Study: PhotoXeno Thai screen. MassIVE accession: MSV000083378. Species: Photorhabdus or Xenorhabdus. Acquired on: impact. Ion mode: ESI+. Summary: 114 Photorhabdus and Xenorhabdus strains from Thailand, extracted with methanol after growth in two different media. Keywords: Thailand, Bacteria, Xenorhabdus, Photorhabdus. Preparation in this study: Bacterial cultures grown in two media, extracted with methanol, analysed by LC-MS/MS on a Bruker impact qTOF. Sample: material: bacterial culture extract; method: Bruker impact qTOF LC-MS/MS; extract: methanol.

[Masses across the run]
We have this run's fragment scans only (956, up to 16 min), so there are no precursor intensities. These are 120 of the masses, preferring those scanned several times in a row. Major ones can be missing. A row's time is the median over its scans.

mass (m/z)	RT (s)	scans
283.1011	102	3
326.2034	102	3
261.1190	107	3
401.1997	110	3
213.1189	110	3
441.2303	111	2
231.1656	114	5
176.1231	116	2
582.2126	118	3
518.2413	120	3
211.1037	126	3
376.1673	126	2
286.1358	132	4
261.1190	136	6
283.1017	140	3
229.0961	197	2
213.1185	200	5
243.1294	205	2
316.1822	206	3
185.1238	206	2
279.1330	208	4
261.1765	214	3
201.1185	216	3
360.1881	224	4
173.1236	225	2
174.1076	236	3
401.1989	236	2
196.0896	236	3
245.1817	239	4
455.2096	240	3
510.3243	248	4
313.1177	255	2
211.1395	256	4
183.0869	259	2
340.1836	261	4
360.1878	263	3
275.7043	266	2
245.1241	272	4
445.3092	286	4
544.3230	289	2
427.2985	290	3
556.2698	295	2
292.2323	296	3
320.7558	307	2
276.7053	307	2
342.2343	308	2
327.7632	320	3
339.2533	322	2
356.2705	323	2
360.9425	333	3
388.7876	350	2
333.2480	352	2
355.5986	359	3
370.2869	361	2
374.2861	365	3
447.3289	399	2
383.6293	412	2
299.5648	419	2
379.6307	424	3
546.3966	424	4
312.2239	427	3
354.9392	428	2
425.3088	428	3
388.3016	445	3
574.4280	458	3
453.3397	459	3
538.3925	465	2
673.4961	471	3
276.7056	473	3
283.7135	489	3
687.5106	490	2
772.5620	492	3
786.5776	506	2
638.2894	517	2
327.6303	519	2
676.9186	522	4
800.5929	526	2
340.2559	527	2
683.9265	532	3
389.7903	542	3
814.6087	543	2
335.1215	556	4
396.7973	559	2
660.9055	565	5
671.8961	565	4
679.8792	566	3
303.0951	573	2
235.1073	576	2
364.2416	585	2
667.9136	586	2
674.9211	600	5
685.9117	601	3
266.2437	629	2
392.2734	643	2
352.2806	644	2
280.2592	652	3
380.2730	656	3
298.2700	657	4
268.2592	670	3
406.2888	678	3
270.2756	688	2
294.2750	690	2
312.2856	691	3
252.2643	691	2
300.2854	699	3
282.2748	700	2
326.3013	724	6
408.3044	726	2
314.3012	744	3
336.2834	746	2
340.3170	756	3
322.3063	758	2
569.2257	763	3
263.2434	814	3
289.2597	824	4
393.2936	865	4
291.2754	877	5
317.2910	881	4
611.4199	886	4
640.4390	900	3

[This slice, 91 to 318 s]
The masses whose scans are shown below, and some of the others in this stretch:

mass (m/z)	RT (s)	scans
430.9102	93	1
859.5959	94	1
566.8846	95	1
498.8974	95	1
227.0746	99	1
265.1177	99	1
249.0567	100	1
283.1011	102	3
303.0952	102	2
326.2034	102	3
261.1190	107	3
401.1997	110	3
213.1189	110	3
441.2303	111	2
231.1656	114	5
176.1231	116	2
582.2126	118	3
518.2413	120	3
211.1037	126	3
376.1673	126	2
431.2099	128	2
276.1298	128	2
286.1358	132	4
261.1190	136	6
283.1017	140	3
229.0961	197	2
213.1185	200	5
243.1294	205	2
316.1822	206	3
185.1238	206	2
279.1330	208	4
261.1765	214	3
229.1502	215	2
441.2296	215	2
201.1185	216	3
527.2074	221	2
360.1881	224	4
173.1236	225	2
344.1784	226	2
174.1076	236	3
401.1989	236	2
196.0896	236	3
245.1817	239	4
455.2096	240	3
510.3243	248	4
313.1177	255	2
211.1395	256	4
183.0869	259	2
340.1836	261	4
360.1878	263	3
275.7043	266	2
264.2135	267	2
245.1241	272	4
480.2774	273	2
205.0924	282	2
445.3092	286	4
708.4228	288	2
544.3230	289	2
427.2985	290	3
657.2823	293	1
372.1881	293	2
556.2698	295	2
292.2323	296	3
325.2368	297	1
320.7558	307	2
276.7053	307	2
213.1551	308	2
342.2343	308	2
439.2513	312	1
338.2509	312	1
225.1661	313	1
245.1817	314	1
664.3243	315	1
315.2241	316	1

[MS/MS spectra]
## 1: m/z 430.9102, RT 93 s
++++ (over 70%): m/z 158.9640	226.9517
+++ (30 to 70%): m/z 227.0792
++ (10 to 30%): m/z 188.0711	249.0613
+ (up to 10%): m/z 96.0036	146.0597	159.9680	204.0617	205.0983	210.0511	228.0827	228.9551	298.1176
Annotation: Reads as salt cluster ion. This scan alone may not settle the call. Confidence 0.72.

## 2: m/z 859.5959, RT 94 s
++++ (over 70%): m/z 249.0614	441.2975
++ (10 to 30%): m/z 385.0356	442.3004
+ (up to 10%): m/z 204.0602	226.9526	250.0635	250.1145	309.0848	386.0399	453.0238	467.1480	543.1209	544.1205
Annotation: Best ion formula, uncertain: C52H84NaO8+. This scan alone may not settle the call. Confidence 0.87.
Structure candidates for C26H42O4 [2M+Na]+, most likely first:
Diisononyl phthalate, CC(C)CCCCCCOC(=O)c1ccccc1C(=O)OCCCCCCC(C)C (29%)
Dinonyl phthalate, CCCCCCCCCOC(=O)c1ccccc1C(=O)OCCCCCCCCC (5%)
bis(2-ethylheptyl) benzene-1,2-dicarboxylate, CCCCCC(CC)COC(=O)c1ccccc1C(=O)OCC(CC)CCCCC (4%)
bis(2,6-dimethylheptyl) benzene-1,2-dicarboxylate, CC(C)CCCC(C)COC(=O)c1ccccc1C(=O)OCC(C)CCCC(C)C (4%)
Di(2,6-dimethyl-4-heptyl) phthalate, CC(C)CC(CC(C)C)OC(=O)c1ccccc1C(=O)OC(CC(C)C)CC(C)C (3%)
none of these (55%)
Fragment ions:
249.0614 = C9H13O8+

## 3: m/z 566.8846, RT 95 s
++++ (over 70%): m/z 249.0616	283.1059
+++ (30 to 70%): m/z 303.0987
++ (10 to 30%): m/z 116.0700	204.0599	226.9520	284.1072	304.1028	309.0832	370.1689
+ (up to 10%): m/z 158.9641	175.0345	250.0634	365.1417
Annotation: Reads as salt cluster ion. This scan alone may not settle the call. Confidence 0.58.

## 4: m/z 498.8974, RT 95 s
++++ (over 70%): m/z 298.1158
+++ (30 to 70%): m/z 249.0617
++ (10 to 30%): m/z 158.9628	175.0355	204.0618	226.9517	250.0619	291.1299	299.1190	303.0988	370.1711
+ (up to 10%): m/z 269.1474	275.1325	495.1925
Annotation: Reads as salt cluster ion. This scan alone may not settle the call. Confidence 0.52.

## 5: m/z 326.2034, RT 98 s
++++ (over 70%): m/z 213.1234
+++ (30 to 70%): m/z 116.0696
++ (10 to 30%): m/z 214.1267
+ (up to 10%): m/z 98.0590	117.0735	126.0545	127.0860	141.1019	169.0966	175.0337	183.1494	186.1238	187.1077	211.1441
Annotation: [M+H]+ of C16H27N3O4; a weak lead is Ile-Pro-Pro, CCC(C)C(N)C(=O)N1CCCC1C(=O)N1CCCC1C(=O)O or something close to it. Confidence 0.52. Class: Polypeptides.
Structure candidates for C16H27N3O4 [M+H]+, most likely first:
Ile-Pro-Pro, CCC(C)C(N)C(=O)N1CCCC1C(=O)N1CCCC1C(=O)O (38%)
Leu-Pro-Pro, CC(C)CC(N)C(=O)N1CCCC1C(=O)N1CCCC1C(=O)O (30%)
none of these (32%)
Fragment ions:
98.0590 = C5H8NO+
116.0696 = C5H10NO2+
126.0545 = C6H8NO2+
183.1494 = C10H19N2O+
187.1077 = C8H15N2O3+
211.1441 = C11H19N2O2+
213.1234 = C10H17N2O3+

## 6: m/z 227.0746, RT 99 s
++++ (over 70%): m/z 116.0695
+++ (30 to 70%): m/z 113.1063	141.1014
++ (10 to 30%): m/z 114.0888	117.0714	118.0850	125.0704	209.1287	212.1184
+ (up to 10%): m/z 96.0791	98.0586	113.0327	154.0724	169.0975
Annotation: By mass alone: 116.0695 C5H10NO2+. No formula scored well. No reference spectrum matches.

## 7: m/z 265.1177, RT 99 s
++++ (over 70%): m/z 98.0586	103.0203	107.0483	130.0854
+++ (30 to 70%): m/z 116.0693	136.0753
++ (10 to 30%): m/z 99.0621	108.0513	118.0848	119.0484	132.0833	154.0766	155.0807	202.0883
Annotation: C10H21N2O4S+; most likely C10H20N2O4S as [M+H]+. No structure assigned. Confidence 0.86. Class: Carboxylic acids and derivatives.
Fragment ions:
98.0586 = C5H8NO+
103.0203 = C4H7OS+
107.0483 = C7H7O+
116.0693 = C5H10NO2+
118.0848 = C5H12NO2+
119.0484 = C8H7O+
130.0854 = C6H12NO2+
132.0833 = C6H14NS+
136.0753 = C8H10NO+
155.0807 = C7H11N2O2+
202.0883 = C9H16NO2S+

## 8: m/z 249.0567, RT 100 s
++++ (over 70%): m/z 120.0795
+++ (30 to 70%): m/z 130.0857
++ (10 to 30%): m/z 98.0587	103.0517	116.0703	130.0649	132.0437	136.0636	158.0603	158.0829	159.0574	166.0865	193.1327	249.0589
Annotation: No formula scored well. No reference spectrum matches.

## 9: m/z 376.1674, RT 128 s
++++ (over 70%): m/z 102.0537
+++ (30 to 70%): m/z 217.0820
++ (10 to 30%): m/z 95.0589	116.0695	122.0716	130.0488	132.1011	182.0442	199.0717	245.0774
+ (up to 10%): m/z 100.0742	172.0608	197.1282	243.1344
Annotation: C15H26N3O8+; most likely C15H25N3O8 as [M+H]+. No structure assigned. Confidence 0.97. Class: Polypeptides.
Structure candidates for C15H25N3O8 [M+H]+, most likely first:
Asp-Glu-Ile, CCC(C)C(NC(=O)C(CCC(=O)O)NC(=O)C(N)CC(=O)O)C(=O)O (7%)
Asp-Glu-Leu, CC(C)CC(NC(=O)C(CCC(=O)O)NC(=O)C(N)CC(=O)O)C(=O)O (6%)
none of these (87%)
Fragment ions:
95.0589 = C5H7N2+
100.0742 = C5H10NO+
102.0537 = C4H8NO2+
116.0695 = C5H10NO2+
122.0716 = C6H8N3+
130.0488 = C5H8NO3+
132.1011 = C6H14NO2+
172.0608 = C7H10NO4+
182.0442 = C8H8NO4+
197.1282 = C10H17N2O2+
199.0717 = C8H11N2O4+
217.0820 = C8H13N2O5+
243.1344 = C11H19N2O4+

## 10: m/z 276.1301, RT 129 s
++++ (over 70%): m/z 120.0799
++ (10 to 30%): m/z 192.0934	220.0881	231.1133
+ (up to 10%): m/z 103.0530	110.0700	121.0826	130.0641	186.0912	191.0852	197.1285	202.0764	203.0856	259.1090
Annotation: Best ion formula, uncertain: C14H18N3O3+. This scan alone may not settle the call. Confidence 0.74.
Structure candidates for C14H17N3O3 [M+H]+, most likely first:
Cyclo(S-Phe-S-Gln), NC(=O)CCC1NC(=O)C(Cc2ccccc2)NC1=O (46%)
none of these (54%)
Fragment ions:
103.0530 = C8H7+
120.0799 = C8H10N+
186.0912 = C12H12NO+
231.1133 = C13H15N2O2+

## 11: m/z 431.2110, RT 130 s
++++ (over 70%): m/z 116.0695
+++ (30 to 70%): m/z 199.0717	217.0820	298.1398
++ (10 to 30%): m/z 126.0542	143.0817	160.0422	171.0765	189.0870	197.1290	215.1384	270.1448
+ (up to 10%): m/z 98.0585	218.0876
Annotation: C18H31N4O8+; most likely C18H30N4O8 as [M+H]+. No structure assigned. Confidence 0.85.
Fragment ions:
98.0585 = C5H8NO+
116.0695 = C5H10NO2+
126.0542 = C6H8NO2+
143.0817 = C6H11N2O2+
171.0765 = C7H11N2O3+
189.0870 = C7H13N2O4+
199.0717 = C8H11N2O4+
215.1384 = C10H19N2O3+
298.1398 = C13H20N3O5+

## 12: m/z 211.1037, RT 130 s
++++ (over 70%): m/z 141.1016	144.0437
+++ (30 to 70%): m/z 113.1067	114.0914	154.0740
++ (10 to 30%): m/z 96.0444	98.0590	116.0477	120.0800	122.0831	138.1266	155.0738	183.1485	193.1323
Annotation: Best ion formula, uncertain: C10H15N2O3+. This scan alone may not settle the call. Confidence 0.56.
Fragment ions:
96.0444 = C5H6NO+
98.0590 = C5H8NO+
113.1067 = C6H13N2+
114.0914 = C6H12NO+
116.0477 = C8H6N+
120.0800 = C8H10N+
141.1016 = C7H13N2O+
144.0437 = C9H6NO+

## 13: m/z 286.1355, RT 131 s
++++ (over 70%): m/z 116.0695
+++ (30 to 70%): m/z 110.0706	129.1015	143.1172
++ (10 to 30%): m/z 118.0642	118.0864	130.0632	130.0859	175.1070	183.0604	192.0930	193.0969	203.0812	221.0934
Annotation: By mass alone: 118.0864 C5H12NO2+, 116.0695 C5H10NO2+. No formula scored well. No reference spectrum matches.

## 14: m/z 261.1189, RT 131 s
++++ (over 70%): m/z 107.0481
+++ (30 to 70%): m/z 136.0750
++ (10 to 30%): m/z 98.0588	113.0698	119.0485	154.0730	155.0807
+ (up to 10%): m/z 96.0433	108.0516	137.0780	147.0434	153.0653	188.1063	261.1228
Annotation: Likely cyclo(tyrosyl-prolyl), O=C1NC(Cc2ccc(O)cc2)C(=O)N2CCCC12 or a close isomer (C14H16N2O3, [M+H]+). Confidence 0.87.
Fragment ions:
98.0588 = C5H8NO+
107.0481 = C7H7O+
113.0698 = C5H9N2O+
119.0485 = C8H7O+
136.0750 = C8H10NO+
155.0807 = C7H11N2O2+
261.1228 = precursor

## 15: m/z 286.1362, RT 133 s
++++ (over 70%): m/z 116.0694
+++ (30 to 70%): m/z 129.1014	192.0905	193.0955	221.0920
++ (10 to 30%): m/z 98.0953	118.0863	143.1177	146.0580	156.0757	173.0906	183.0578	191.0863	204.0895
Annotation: By mass alone: 118.0863 C5H12NO2+, 116.0694 C5H10NO2+, 98.0953 C6H12N+. No formula scored well. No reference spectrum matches.

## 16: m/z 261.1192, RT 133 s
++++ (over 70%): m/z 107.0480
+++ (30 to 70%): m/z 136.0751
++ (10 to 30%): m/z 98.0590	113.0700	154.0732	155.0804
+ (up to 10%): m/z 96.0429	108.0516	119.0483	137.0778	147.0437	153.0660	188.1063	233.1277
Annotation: Likely cyclo(tyrosyl-prolyl), O=C1NC(Cc2ccc(O)cc2)C(=O)N2CCCC12 or a close isomer (C14H16N2O3, [M+H]+). Confidence 0.87. Class: Carboxylic acids and derivatives.
Fragment ions:
96.0429 = C5H6NO+
98.0590 = C5H8NO+
107.0480 = C7H7O+
113.0700 = C5H9N2O+
119.0483 = C8H7O+
136.0751 = C8H10NO+
155.0804 = C7H11N2O2+

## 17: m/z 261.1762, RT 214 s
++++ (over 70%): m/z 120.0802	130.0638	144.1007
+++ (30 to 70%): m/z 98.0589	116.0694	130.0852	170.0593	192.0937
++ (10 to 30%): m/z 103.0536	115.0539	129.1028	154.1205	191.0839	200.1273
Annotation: Candidate ion formulas, none certain: C12H25N2O4+, score 0.10. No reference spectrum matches.

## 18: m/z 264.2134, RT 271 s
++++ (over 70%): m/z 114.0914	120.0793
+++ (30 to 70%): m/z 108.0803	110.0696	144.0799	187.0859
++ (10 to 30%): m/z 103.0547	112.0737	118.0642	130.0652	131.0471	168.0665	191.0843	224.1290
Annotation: No formula scored well. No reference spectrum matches.

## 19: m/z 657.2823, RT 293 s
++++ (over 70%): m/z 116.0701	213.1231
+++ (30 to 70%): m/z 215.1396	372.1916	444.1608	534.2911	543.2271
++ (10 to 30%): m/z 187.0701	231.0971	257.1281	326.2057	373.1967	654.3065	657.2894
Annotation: By mass alone: 116.0701 C5H10NO2+. No formula scored well. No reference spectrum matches.

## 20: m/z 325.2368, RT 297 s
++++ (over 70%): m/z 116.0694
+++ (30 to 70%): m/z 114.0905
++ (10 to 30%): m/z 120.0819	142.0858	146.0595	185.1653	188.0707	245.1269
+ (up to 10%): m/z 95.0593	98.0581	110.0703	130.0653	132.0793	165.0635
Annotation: By mass alone: 116.0694 C5H10NO2+. No formula scored well. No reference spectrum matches.

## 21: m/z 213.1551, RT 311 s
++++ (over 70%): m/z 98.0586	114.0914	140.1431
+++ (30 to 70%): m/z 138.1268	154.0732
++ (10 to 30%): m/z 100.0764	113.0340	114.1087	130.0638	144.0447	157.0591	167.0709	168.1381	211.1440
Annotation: By mass alone: 140.1431 C9H18N+. No formula scored well. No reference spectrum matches.

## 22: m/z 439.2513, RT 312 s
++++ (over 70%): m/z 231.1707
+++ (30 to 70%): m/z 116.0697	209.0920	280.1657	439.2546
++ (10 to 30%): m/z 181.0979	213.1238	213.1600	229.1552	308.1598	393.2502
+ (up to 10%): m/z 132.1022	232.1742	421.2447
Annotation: Best ion formula, uncertain: C21H35N4O6+. This scan alone may not settle the call. Confidence 0.77.
Fragment ions:
116.0697 = C5H10NO2+
132.1022 = C6H14NO2+
181.0979 = C9H13N2O2+
209.0920 = C10H13N2O3+
393.2502 = C20H33N4O4+
421.2447 = C21H33N4O5+
439.2546 = precursor

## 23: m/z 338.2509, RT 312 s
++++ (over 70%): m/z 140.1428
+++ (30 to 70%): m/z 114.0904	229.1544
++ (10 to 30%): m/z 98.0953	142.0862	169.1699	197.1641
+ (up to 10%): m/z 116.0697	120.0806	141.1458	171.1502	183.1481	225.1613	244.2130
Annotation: By mass alone: 169.1699 C10H21N2+, 140.1428 C9H18N+, 116.0697 C5H10NO2+, 98.0953 C6H12N+. No formula scored well. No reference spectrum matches.

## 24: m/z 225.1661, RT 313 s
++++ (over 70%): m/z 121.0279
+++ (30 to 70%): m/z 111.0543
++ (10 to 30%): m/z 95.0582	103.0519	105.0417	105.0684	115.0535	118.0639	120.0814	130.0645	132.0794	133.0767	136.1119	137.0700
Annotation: No formula scored well. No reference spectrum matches.

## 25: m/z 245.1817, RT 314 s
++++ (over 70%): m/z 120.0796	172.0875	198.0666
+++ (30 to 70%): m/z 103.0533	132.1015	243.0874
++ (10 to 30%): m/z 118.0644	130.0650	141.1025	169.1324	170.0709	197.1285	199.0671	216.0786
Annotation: No formula scored well. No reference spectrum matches.

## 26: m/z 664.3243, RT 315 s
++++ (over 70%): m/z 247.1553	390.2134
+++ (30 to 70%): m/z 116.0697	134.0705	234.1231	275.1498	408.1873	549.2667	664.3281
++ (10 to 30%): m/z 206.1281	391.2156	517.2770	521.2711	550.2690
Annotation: By mass alone: 116.0697 C5H10NO2+. No formula scored well. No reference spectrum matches.

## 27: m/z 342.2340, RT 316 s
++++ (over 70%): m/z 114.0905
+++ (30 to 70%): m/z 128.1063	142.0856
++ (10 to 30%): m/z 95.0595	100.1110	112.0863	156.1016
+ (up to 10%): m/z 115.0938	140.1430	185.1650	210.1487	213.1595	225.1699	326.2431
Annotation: By mass alone: 140.1430 C9H18N+, 100.1110 C6H14N+. No formula scored well. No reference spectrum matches.

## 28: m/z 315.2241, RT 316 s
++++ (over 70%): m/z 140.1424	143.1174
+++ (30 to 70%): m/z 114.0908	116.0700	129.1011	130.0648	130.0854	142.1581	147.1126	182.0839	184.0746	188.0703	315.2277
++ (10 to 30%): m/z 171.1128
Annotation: By mass alone: 142.1581 C9H20N+, 140.1424 C9H18N+, 116.0700 C5H10NO2+. Candidate ion formulas, none certain: C16H31N2O4+, score 0.09. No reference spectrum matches.

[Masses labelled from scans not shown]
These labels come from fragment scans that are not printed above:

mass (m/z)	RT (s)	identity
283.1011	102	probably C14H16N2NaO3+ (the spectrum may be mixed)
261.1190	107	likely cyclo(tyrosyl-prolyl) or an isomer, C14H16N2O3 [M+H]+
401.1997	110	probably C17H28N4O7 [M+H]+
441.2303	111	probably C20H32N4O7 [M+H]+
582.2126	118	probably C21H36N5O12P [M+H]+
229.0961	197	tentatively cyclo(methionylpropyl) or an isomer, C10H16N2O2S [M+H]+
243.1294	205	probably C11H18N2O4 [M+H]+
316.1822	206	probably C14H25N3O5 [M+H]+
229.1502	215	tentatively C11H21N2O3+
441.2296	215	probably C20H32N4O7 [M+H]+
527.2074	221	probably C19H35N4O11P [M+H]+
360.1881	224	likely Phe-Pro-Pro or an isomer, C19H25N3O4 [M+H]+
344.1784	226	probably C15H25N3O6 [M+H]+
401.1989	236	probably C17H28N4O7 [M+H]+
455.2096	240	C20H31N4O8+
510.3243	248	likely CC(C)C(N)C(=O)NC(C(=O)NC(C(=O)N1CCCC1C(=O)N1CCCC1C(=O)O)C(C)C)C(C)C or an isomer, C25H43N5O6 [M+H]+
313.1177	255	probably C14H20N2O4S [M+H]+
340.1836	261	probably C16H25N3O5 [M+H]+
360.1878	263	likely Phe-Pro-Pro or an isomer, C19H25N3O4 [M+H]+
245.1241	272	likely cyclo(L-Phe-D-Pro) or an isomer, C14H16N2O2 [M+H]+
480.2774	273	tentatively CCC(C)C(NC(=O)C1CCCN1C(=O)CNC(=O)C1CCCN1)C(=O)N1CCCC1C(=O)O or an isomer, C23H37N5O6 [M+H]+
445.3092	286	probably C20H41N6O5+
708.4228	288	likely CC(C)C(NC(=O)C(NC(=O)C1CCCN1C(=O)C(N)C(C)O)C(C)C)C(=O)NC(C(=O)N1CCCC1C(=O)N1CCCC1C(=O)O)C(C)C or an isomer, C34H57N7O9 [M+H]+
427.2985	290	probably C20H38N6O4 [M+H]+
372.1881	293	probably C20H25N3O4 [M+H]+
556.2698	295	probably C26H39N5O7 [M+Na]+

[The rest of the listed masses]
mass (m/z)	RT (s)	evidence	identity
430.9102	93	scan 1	probably a salt cluster ion
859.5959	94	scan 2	tentatively C52H84NaO8+
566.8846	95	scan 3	probably a salt cluster ion
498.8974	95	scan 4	probably a salt cluster ion
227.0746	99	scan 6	unknown
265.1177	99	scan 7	probably C10H20N2O4S [M+H]+
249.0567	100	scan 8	unknown
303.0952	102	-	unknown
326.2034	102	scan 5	tentatively Ile-Pro-Pro or an isomer, C16H27N3O4 [M+H]+
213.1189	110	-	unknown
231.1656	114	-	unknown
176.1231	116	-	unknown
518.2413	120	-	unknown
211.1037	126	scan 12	tentatively C10H15N2O3+
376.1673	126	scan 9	probably C15H25N3O8 [M+H]+
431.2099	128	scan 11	probably C18H30N4O8 [M+H]+
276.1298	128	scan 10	tentatively C14H18N3O3+
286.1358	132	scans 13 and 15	unknown
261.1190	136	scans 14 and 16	likely cyclo(tyrosyl-prolyl) or an isomer, C14H16N2O3 [M+H]+
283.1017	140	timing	probably [M+Na]+ of the molecule that gives 261.1190 (likely cyclo(tyrosyl-prolyl) or an isomer)
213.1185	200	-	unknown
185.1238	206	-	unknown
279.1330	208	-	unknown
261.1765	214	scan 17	unknown
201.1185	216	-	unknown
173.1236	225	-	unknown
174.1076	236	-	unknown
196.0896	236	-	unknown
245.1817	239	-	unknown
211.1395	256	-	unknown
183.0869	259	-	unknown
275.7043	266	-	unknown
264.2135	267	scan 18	unknown
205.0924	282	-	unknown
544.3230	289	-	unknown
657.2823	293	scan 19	unknown
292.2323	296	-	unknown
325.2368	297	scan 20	unknown
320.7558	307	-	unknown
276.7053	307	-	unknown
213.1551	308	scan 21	unknown
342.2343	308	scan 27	unknown
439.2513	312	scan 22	tentatively C21H35N4O6+
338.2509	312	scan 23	unknown
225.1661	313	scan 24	unknown
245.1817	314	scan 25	unknown
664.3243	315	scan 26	unknown
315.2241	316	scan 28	unknown

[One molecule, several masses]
- At 136 s, 2 masses probably come from one molecule, likely cyclo(tyrosyl-prolyl) or an isomer (C14H16N2O3): 261.1190 [M+H]+ and 283.1017 [M+Na]+.